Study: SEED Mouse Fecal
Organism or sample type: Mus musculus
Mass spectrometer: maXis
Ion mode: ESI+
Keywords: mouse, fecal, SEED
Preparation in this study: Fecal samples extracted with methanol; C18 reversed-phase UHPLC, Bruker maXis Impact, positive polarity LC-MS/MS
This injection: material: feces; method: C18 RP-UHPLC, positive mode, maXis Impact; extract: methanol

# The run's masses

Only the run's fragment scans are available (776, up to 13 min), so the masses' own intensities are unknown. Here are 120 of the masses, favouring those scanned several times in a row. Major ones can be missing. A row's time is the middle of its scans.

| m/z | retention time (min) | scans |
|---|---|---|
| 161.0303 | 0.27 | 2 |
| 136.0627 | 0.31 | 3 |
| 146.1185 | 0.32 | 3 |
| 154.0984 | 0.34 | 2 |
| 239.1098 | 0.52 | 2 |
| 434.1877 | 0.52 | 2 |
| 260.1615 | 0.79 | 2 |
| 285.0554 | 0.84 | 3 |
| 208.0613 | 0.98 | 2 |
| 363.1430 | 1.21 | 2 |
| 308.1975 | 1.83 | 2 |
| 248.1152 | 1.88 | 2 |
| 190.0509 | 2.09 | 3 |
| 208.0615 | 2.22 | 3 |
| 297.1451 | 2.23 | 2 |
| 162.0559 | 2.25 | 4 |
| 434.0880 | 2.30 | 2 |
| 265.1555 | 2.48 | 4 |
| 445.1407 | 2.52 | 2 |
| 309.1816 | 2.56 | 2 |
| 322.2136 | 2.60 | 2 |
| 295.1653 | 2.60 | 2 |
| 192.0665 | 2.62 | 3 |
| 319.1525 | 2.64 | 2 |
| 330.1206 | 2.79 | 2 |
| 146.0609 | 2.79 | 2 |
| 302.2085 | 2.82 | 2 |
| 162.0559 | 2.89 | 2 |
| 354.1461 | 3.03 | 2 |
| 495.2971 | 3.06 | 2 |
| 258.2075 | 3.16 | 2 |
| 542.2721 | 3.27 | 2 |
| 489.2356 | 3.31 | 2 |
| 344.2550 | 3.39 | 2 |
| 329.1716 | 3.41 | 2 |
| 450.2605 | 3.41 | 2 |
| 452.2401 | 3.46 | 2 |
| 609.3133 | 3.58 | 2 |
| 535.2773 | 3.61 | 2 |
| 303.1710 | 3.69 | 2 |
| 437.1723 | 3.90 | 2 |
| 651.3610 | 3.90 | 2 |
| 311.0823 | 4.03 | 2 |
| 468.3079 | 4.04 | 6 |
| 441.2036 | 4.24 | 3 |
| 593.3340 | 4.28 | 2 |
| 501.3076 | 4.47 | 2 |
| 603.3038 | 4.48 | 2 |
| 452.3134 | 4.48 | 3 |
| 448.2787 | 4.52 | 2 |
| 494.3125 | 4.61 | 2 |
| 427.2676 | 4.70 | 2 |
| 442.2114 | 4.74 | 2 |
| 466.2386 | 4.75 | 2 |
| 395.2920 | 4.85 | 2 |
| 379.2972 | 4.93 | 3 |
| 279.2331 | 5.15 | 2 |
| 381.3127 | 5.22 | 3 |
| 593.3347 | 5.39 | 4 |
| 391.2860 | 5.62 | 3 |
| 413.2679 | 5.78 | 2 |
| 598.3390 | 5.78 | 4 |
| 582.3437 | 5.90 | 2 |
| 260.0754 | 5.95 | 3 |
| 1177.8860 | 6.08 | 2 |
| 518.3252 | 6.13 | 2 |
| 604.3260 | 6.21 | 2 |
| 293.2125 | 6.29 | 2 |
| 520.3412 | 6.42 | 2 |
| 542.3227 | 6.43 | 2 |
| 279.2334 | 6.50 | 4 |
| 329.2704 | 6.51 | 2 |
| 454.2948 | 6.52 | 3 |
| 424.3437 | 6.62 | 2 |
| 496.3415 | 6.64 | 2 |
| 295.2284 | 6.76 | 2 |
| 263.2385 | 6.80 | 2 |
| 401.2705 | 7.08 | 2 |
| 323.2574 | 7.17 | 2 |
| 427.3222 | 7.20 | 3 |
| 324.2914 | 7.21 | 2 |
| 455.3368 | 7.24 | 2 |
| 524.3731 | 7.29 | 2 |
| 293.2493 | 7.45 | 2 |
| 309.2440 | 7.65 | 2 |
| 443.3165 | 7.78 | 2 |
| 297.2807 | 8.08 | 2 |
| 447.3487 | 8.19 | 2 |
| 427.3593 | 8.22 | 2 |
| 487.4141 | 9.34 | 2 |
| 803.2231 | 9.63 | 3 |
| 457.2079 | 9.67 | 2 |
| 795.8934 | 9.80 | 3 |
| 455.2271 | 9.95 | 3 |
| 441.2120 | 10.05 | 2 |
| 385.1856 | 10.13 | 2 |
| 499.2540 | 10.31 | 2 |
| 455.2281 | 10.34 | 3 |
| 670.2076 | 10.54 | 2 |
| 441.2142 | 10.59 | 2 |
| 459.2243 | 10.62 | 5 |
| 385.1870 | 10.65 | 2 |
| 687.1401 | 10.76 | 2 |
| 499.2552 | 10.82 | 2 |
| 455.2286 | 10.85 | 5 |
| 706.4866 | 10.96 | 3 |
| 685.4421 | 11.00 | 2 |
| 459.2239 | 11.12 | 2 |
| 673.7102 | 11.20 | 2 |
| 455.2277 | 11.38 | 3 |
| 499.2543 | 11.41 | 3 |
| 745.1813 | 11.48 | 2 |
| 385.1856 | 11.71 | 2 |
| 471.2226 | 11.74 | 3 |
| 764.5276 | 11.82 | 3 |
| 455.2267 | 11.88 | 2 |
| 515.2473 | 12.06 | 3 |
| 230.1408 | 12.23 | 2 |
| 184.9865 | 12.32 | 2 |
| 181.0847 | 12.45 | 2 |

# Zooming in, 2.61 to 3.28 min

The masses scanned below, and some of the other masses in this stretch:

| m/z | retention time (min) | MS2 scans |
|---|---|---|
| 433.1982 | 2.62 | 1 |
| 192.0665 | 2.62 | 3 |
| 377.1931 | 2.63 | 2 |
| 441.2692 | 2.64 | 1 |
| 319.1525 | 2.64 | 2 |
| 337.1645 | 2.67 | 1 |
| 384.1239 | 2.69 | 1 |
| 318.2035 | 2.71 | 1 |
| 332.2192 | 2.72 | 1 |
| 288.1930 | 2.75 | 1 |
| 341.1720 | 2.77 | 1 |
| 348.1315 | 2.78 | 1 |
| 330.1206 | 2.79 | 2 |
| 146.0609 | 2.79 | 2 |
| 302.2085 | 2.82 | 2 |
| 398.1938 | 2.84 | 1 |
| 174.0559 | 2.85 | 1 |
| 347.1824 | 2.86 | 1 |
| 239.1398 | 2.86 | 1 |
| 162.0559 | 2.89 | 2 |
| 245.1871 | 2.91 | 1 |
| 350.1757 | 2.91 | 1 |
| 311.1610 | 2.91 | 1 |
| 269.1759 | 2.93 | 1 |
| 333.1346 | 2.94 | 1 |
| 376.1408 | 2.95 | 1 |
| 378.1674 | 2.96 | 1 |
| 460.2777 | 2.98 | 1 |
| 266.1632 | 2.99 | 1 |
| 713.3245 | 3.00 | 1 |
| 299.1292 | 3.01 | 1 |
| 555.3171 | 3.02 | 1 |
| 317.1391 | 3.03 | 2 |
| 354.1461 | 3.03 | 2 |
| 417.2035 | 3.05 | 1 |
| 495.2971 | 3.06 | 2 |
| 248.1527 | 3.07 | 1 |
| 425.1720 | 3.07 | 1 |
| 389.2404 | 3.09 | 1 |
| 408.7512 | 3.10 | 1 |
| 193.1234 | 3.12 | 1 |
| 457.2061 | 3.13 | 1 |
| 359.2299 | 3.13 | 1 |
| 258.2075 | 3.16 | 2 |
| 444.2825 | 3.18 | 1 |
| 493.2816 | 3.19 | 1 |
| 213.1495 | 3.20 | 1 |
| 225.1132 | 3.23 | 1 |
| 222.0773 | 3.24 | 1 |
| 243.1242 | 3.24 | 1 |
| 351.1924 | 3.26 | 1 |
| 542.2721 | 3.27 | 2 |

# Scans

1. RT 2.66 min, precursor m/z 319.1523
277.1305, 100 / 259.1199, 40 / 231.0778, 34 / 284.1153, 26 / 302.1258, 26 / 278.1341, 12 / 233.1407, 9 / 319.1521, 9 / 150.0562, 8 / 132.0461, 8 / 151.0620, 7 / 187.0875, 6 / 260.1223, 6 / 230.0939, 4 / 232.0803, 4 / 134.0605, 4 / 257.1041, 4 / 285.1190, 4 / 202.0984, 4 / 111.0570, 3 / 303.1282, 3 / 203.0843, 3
Tentative composition C14H19N6O3+. This scan alone may not settle the call.
Peak assignments: m/z 132.0461 C8H6NO+ | m/z 134.0605 C8H8NO+ | m/z 150.0562 C8H8NO2+ | m/z 151.0620 C6H7N4O+ | m/z 187.0875 C11H11N2O+ | m/z 230.0939 C12H12N3O2+ (C2H7N3O lost) | m/z 231.0778 C12H11N2O3+ (C2H8N4 lost) | m/z 233.1407 C12H17N4O+ (C2H2N2O2 lost) | m/z 257.1041 C13H13N4O2+ (CH6N2O lost) | m/z 259.1199 C13H15N4O2+ (CH4N2O lost) | m/z 277.1305 C13H17N4O3+ (CH2N2 lost) | m/z 284.1153 C14H14N5O2+ (H2O + NH3 lost) | m/z 302.1258 C14H16N5O3+ (NH3 lost) | m/z 319.1521 precursor

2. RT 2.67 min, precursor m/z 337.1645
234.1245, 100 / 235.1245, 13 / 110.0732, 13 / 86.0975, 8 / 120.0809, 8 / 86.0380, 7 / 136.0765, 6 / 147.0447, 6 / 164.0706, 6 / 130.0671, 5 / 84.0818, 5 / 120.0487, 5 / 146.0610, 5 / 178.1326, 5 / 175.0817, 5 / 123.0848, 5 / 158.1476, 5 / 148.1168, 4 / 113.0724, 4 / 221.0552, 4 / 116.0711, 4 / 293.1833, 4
Low-mass fragments fit 130.0671 C9H8N+, 120.0809 C8H10N+, 86.0975 C5H12N+, 84.0818 C5H10N+. No confident formula. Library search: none.

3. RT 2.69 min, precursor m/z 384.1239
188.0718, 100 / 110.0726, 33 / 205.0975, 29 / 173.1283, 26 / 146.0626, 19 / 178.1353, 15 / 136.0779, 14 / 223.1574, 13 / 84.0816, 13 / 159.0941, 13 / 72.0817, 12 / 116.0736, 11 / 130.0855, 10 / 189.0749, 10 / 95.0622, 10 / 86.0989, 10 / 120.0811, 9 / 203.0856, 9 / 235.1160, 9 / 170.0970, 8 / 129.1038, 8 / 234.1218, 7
Tentative composition C16H22N3O6S+.
Peak assignments: m/z 72.0817 C4H10N+ | m/z 84.0816 C5H10N+ | m/z 110.0726 C5H8N3+ | m/z 120.0811 C8H10N+ | m/z 129.1038 C6H13N2O+ | m/z 170.0970 C12H12N+ | m/z 178.1353 C10H16N3+ | m/z 188.0718 C11H10NO2+ | m/z 203.0856 C8H15N2O2S+ | m/z 223.1574 C13H21NO2+•

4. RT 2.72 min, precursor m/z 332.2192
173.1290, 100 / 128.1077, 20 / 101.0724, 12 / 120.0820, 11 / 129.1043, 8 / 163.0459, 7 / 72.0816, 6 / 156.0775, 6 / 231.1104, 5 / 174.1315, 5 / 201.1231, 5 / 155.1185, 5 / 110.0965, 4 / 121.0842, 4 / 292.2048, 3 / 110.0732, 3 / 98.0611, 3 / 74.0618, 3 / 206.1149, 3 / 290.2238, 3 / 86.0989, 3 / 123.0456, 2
C15H30N3O5+; most likely C15H29N3O5 as [M+H]+. No structure assigned.
Peak assignments: m/z 72.0816 C4H10N+ | m/z 101.0724 C4H9N2O+ | m/z 120.0820 C8H10N+ | m/z 128.1077 C7H14NO+ | m/z 155.1185 C8H15N2O+ | m/z 156.0775 C6H10N3O2+ | m/z 173.1290 C8H17N2O2+
Chance of each structure for C15H29N3O5 [M+H]+: Thr-Val-Ile, CCC(C)C(NC(=O)C(NC(=O)C(N)C(C)O)C(C)C)C(=O)O: 0.19 | Thr-Val-Leu, CC(C)CC(NC(=O)C(NC(=O)C(N)C(C)O)C(C)C)C(=O)O: 0.17 | not listed: 0.64

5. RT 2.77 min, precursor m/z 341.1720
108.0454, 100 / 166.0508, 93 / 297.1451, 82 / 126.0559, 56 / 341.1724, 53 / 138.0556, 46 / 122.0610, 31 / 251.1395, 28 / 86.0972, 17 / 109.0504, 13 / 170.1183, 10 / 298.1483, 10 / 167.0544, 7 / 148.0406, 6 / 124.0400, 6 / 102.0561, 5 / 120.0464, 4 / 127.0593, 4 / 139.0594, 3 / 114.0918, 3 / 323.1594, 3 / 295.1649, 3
Tentative composition C16H25N2O6+. Possibly formed in the source.
Peak assignments: m/z 86.0972 C5H12N+ | m/z 102.0561 C4H8NO2+ | m/z 108.0454 C6H6NO+ | m/z 122.0610 C7H8NO+ | m/z 124.0400 C6H6NO2+ | m/z 126.0559 C6H8NO2+ | m/z 138.0556 C7H8NO2+ | m/z 148.0406 C8H6NO2+ | m/z 166.0508 C8H8NO3+ | m/z 170.1183 C9H16NO2+ | m/z 341.1724 precursor

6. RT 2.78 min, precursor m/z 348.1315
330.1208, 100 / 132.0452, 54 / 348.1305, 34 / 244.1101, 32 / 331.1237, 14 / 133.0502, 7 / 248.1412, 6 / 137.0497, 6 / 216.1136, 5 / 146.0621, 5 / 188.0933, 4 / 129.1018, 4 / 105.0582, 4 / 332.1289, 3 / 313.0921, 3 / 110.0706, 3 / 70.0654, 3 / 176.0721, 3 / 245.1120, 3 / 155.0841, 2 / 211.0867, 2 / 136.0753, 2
Neutral losses: H2O to 330.1208. No confident formula. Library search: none.

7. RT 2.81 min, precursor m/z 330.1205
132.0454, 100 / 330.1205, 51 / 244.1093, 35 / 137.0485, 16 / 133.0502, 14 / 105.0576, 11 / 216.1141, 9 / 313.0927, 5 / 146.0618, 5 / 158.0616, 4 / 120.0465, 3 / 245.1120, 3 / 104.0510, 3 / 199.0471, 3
C15H16N5O4+; most likely C15H15N5O4 as [M+H]+. No structure assigned. This scan alone may not settle the call.
Peak assignments: m/z 105.0576 C7H7N+• | m/z 132.0454 C8H6NO+ | m/z 137.0485 C7H7NO2+• | m/z 146.0618 C9H8NO+ | m/z 158.0616 C10H8NO+ | m/z 216.1141 C12H14N3O+ | m/z 244.1093 C13H14N3O2+ (C2H2N2O2 lost) | m/z 330.1205 precursor

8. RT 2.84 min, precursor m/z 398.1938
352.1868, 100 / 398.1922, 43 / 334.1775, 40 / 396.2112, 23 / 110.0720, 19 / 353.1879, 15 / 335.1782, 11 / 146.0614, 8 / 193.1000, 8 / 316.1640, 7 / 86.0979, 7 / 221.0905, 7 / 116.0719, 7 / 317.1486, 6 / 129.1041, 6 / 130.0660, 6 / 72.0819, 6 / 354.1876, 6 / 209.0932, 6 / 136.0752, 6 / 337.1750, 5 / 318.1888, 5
Neutral losses: CH2O2 + H2O to 334.1775. Low-mass fragments fit 130.0660 C9H8N+, 129.1041 C6H13N2O+, 116.0719 C5H10NO2+, 110.0720 C5H8N3+, 86.0979 C5H12N+, 72.0819 C4H10N+. Commonly read as 110.0720 (histidine immonium), though other structures fit. No confident formula. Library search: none.

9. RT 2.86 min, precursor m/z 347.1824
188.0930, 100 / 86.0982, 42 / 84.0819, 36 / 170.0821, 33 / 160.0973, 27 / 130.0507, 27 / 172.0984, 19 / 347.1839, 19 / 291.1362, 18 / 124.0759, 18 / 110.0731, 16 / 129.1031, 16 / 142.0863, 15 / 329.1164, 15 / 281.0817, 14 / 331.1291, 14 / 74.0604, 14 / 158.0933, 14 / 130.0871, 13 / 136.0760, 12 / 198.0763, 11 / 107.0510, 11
Low-mass fragments fit 158.0933 C6H12N3O2+, 130.0507 C5H8NO3+, 84.0819 C5H10N+, 74.0604 C3H8NO+. Commonly read as 84.0819 (lysine or pipecolate immonium), though other structures fit. No confident formula. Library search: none.

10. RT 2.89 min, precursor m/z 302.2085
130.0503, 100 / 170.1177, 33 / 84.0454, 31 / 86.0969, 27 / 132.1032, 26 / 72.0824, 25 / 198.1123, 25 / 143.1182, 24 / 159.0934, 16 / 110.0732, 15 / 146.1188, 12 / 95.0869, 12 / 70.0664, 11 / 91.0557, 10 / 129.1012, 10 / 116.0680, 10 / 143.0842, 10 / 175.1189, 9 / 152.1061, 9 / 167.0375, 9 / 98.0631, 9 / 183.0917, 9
C14H28N3O4+; most likely C14H27N3O4 as [M+H]+. No structure assigned. This scan alone may not settle the call.
Peak assignments: m/z 70.0664 C4H8N+ | m/z 72.0824 C4H10N+ | m/z 84.0454 C4H6NO+ | m/z 86.0969 C5H12N+ | m/z 91.0557 C7H7+ | m/z 95.0869 C7H11+ | m/z 130.0503 C5H8NO3+ | m/z 132.1032 C6H14NO2+ | m/z 143.1182 C7H15N2O+ | m/z 146.1188 C7H16NO2+ | m/z 159.0934 C10H11N2+
Chance of each structure for C14H27N3O4 [M+H]+: Ala-Leu-Val, CC(C)CC(NC(=O)C(C)N)C(=O)NC(C(=O)O)C(C)C: 0.11 | Ala-Ile-Val, CCC(C)C(NC(=O)C(C)N)C(=O)NC(C(=O)O)C(C)C: 0.10 | Leu-Ala-Val, CC(C)CC(N)C(=O)NC(C)C(=O)NC(C(=O)O)C(C)C: 0.03 | not listed: 0.76

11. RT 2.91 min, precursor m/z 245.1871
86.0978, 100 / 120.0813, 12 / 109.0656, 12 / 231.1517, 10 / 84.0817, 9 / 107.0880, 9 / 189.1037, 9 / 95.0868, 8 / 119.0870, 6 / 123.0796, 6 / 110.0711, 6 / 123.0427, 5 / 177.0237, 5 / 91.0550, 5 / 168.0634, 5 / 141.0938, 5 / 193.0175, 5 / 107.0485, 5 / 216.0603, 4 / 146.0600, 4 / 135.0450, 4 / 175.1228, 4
C12H25N2O3+; most likely C12H24N2O3 as [M+H]+. No structure assigned.
Peak assignments: m/z 84.0817 C5H10N+ | m/z 86.0978 C5H12N+ | m/z 91.0550 C7H7+ | m/z 95.0868 C7H11+ | m/z 109.0656 C7H9O+ | m/z 119.0870 C9H11+ | m/z 120.0813 C8H10N+

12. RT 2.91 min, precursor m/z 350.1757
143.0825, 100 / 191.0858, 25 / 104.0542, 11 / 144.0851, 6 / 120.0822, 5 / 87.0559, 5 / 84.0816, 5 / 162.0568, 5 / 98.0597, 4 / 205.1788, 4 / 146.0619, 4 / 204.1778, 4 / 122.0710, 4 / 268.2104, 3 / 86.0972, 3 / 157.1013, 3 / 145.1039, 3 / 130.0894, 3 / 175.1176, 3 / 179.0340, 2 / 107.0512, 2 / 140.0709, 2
[M+H]+ of C14H27N3O5S; a weak lead is Ser-Met-Leu, CSCCC(NC(=O)C(N)CO)C(=O)NC(CC(C)C)C(=O)O or something close to it.
Peak assignments: m/z 84.0816 C5H10N+ | m/z 87.0559 C3H7N2O+ | m/z 104.0542 C4H10NS+ | m/z 120.0822 C8H10N+ | m/z 143.0825 C6H11N2O2+ | m/z 146.0619 C9H8NO+ | m/z 162.0568 C9H8NO2+ | m/z 191.0858 C7H15N2O2S+
Chance of each structure for C14H27N3O5S [M+H]+: Ser-Met-Leu, CSCCC(NC(=O)C(N)CO)C(=O)NC(CC(C)C)C(=O)O: 0.10 | Ser-Met-Ile, CCC(C)C(NC(=O)C(CCSC)NC(=O)C(N)CO)C(=O)O: 0.05 | not listed: 0.85

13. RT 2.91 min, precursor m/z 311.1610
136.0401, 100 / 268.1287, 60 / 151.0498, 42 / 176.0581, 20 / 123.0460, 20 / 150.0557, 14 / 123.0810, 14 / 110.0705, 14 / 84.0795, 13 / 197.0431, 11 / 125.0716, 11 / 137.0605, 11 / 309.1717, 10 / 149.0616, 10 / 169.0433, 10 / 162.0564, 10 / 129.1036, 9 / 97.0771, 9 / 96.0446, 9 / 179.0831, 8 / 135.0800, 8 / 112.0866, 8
Low-mass fragments fit 129.1036 C6H13N2O+, 123.0460 C7H7O2+, 97.0771 C5H9N2+. No confident formula. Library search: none.

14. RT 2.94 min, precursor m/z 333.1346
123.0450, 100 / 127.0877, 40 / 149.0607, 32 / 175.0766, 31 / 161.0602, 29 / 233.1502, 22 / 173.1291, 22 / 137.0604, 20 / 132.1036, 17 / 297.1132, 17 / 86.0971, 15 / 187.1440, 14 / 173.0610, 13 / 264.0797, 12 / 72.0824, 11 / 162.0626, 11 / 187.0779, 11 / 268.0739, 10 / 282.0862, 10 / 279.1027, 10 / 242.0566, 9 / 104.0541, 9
Neutral losses: 2 H2O to 297.1132, C6H10O4 to 187.0779. Low-mass fragments fit 132.1036 C6H14NO2+, 127.0877 C6H11N2O+, 86.0971 C5H12N+. Commonly read as 86.0971 (leucine or isoleucine immonium), though other structures fit. No confident formula. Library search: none.

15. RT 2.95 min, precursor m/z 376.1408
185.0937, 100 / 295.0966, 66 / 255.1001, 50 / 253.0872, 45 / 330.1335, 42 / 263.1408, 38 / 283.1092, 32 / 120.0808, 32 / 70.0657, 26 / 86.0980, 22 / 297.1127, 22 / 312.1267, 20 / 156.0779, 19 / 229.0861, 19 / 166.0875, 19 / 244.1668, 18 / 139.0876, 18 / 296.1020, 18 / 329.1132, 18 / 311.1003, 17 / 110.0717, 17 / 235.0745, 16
Neutral losses: CH2O2 + H2O to 312.1267. Low-mass fragments fit 156.0779 C6H10N3O2+, 110.0717 C5H8N3+, 86.0980 C5H12N+, 70.0657 C4H8N+. Commonly read as 110.0717 (histidine immonium), 86.0980 (leucine or isoleucine immonium), 70.0657 (proline immonium), though other structures fit. No confident formula. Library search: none.

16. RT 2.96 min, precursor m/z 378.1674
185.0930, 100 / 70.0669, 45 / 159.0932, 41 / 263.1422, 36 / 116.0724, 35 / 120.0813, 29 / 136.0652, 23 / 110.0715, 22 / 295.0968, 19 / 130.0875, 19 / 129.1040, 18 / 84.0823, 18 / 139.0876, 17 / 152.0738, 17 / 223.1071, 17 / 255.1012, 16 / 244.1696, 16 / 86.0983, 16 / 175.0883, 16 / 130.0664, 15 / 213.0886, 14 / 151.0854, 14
Tentative composition C18H24N3O6+.
Peak assignments: m/z 84.0823 C5H10N+ | m/z 110.0715 C5H8N3+ | m/z 116.0724 C5H10NO2+ | m/z 120.0813 C8H10N+ | m/z 129.1040 C6H13N2O+ | m/z 130.0664 C9H8N+ | m/z 130.0875 C6H12NO2+ | m/z 136.0652 C7H8N2O+• | m/z 139.0876 C7H11N2O+ | m/z 159.0932 C10H11N2+ | m/z 175.0883 C10H11N2O+ | m/z 185.0930 C8H13N2O3+ | m/z 213.0886 C9H13N2O4+ | m/z 255.1012 C14H13N3O2+• | m/z 263.1422 C14H19N2O3+ | m/z 295.0968 C16H13N3O3+•

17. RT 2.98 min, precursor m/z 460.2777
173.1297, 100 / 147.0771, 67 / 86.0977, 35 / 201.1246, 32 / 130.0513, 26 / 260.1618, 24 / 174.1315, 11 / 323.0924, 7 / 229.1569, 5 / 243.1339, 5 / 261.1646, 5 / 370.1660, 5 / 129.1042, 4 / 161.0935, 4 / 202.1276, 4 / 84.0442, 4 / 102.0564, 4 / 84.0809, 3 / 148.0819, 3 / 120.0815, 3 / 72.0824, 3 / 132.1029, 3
C20H38N5O7+; most likely C20H37N5O7 as [M+H]+. No structure assigned.
Peak assignments: m/z 86.0977 C5H12N+ | m/z 129.1042 C6H13N2O+ | m/z 130.0513 C5H8NO3+ | m/z 147.0771 C5H11N2O3+ | m/z 173.1297 C8H17N2O2+ | m/z 201.1246 C9H17N2O3+ | m/z 229.1569 C11H21N2O3+ | m/z 260.1618 C11H22N3O4+

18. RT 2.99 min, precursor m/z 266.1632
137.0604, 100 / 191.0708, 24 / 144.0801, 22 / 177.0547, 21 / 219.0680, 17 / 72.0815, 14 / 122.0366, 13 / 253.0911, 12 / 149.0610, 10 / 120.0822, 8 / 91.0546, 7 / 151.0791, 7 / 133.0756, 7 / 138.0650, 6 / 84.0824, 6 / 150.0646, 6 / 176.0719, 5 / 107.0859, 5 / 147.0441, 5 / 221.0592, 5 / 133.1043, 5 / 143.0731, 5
Low-mass fragments fit 120.0822 C8H10N+, 107.0859 C8H11+, 91.0546 C7H7+, 72.0815 C4H10N+. No confident formula. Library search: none.

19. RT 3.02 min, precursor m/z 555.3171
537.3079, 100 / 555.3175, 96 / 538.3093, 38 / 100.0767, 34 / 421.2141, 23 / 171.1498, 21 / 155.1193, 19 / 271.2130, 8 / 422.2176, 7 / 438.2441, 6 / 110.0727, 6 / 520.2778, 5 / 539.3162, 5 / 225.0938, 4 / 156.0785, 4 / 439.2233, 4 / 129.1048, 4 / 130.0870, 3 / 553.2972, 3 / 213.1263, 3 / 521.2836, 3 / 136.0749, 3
Neutral losses: H2O to 537.3079. Low-mass fragments fit 155.1193 C8H15N2O+, 100.0767 C5H10NO+. No confident formula. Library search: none.

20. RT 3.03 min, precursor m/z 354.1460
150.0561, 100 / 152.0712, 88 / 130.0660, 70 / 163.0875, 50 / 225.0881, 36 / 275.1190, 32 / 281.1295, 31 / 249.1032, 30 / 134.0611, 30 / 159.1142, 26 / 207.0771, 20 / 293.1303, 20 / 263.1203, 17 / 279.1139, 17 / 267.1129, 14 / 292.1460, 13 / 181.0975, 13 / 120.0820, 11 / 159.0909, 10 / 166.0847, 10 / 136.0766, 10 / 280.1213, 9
C19H20N3O4+; most likely C19H19N3O4 as [M+H]+. No structure assigned.
Peak assignments: m/z 120.0820 C8H10N+ | m/z 130.0660 C9H8N+ | m/z 134.0611 C8H8NO+ | m/z 136.0766 C8H10NO+ | m/z 150.0561 C8H8NO2+ | m/z 152.0712 C8H10NO2+ | m/z 163.0875 C9H11N2O+ | m/z 207.0771 C10H11N2O3+ | m/z 225.0881 C10H13N2O4+ | m/z 249.1032 C16H13N2O+ | m/z 263.1203 C17H15N2O+ (C2H5NO3 lost) | m/z 275.1190 C18H15N2O+ (CH5NO3 lost) | m/z 279.1139 C17H15N2O2+ (C2H5NO2 lost) | m/z 281.1295 C17H17N2O2+ (C2H3NO2 lost) | m/z 292.1460 C18H18N3O+ (CH2O3 lost) | m/z 293.1303 C18H17N2O2+ (CH3NO2 lost)
Chance of each structure for C19H19N3O4 [M+H]+: Cc1ncc(CO)c(C2NC(C(=O)O)Cc3c2[nH]c2ccccc32)c1O: 0.46 | Cc1ncc(CO)c(C=NC(Cc2c[nH]c3ccccc23)C(=O)O)c1O: 0.09 | O=C(O)C1=CC(=CC=NC(Cc2c[nH]c3ccccc23)C(=O)O)CCN1: 0.03 | not listed: 0.42

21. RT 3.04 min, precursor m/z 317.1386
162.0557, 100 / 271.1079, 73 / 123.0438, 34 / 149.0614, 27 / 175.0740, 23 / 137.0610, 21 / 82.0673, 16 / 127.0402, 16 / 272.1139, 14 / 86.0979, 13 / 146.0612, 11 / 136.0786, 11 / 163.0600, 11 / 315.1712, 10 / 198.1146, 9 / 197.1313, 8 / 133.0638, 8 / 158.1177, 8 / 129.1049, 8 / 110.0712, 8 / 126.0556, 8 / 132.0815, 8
Low-mass fragments fit 132.0815 C9H10N+, 127.0402 C6H7O3+, 86.0979 C5H12N+. No confident formula. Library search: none.

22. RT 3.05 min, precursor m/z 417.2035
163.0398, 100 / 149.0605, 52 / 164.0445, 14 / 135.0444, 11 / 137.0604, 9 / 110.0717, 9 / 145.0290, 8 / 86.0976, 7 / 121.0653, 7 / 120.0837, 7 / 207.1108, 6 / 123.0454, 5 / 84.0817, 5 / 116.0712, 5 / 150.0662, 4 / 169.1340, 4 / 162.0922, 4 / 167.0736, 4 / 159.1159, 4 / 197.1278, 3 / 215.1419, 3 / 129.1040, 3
Low-mass fragments fit 123.0454 C7H7O2+, 110.0717 C5H8N3+, 86.0976 C5H12N+. No confident formula. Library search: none.

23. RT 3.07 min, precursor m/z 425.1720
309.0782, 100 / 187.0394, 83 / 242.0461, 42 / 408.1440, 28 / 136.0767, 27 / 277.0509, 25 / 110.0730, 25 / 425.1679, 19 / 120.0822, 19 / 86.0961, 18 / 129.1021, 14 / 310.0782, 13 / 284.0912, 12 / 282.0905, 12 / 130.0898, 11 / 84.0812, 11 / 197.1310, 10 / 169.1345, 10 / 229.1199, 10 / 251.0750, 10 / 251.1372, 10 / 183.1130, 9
Low-mass fragments fit 120.0822 C8H10N+, 84.0812 C5H10N+. Commonly read as 120.0822 (phenylalanine immonium), though other structures fit. Candidate ion formulas, none certain: C15H29N4O8S+, score 0.41. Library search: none.

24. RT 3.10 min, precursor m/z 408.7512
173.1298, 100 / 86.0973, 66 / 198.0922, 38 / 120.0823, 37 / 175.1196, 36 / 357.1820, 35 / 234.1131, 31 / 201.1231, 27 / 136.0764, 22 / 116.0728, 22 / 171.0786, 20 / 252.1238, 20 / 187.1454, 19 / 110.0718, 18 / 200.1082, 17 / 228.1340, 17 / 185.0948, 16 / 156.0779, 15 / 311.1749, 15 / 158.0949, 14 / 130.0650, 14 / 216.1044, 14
Low-mass fragments fit 156.0779 C6H10N3O2+, 120.0823 C8H10N+, 110.0718 C5H8N3+, 86.0973 C5H12N+. Commonly read as 120.0823 (phenylalanine immonium), 110.0718 (histidine immonium), 86.0973 (leucine or isoleucine immonium), though other structures fit. No confident formula. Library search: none.

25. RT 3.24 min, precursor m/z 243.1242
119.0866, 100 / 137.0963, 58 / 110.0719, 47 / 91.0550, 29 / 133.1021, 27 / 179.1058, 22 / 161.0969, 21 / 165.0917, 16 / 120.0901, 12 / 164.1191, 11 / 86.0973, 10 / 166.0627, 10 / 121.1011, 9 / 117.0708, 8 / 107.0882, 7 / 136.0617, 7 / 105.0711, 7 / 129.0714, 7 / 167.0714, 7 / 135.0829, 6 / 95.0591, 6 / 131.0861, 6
Low-mass fragments fit 164.1191 C9H14N3+, 133.1021 C10H13+, 119.0866 C9H11+, 110.0719 C5H8N3+, 105.0711 C8H9+, 91.0550 C7H7+, 86.0973 C5H12N+. Commonly read as 110.0719 (histidine immonium), 91.0550 (benzyl or tropylium), though other structures fit. No confident formula. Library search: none.

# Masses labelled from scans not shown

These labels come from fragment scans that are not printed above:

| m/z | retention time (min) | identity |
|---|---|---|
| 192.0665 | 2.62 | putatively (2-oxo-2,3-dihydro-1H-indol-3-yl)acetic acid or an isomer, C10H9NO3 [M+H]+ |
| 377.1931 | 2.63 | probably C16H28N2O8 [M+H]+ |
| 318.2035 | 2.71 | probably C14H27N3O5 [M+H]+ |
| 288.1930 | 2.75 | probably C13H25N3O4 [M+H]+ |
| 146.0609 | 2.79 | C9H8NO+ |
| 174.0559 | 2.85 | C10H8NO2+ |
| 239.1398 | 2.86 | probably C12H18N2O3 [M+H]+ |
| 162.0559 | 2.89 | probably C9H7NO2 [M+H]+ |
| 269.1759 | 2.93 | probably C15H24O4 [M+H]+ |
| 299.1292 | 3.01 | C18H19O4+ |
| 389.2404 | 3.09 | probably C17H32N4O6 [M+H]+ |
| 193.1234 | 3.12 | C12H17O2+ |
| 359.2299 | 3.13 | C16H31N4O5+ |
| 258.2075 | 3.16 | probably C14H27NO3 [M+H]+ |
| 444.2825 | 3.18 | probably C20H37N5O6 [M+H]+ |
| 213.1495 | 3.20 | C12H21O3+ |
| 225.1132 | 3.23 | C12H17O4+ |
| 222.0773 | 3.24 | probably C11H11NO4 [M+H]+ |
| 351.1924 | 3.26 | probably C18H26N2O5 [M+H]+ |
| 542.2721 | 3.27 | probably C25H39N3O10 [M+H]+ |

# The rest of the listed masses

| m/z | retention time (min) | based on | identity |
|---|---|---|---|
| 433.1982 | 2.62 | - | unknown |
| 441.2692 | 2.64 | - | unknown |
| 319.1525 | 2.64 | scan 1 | tentatively C14H19N6O3+ |
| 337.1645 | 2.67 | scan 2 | unknown |
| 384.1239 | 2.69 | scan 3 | tentatively C16H22N3O6S+ |
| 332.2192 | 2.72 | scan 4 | probably C15H29N3O5 [M+H]+ |
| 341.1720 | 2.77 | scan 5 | tentatively C16H25N2O6+ |
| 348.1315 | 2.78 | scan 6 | unknown |
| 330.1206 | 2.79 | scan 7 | probably C15H15N5O4 [M+H]+ |
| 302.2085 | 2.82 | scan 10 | probably C14H27N3O4 [M+H]+ |
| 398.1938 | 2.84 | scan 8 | unknown |
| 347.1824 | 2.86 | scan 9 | unknown |
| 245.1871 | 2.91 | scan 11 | probably C12H24N2O3 [M+H]+ |
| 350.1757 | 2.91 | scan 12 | tentatively Ser-Met-Leu or an isomer, C14H27N3O5S [M+H]+ |
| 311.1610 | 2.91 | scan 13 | unknown |
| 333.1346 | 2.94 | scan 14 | unknown |
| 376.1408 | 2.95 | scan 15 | unknown |
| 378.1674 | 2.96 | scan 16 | tentatively C18H24N3O6+ |
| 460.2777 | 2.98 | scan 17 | probably C20H37N5O7 [M+H]+ |
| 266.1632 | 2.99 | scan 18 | unknown |
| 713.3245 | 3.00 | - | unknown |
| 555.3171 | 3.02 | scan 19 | unknown |
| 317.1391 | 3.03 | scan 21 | unknown |
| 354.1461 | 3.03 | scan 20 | probably C19H19N3O4 [M+H]+ |
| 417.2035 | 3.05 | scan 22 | unknown |
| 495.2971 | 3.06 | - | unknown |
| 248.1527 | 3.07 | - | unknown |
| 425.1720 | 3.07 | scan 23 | unknown |
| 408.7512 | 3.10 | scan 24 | unknown |
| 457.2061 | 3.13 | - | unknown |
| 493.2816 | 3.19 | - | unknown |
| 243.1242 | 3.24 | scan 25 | unknown |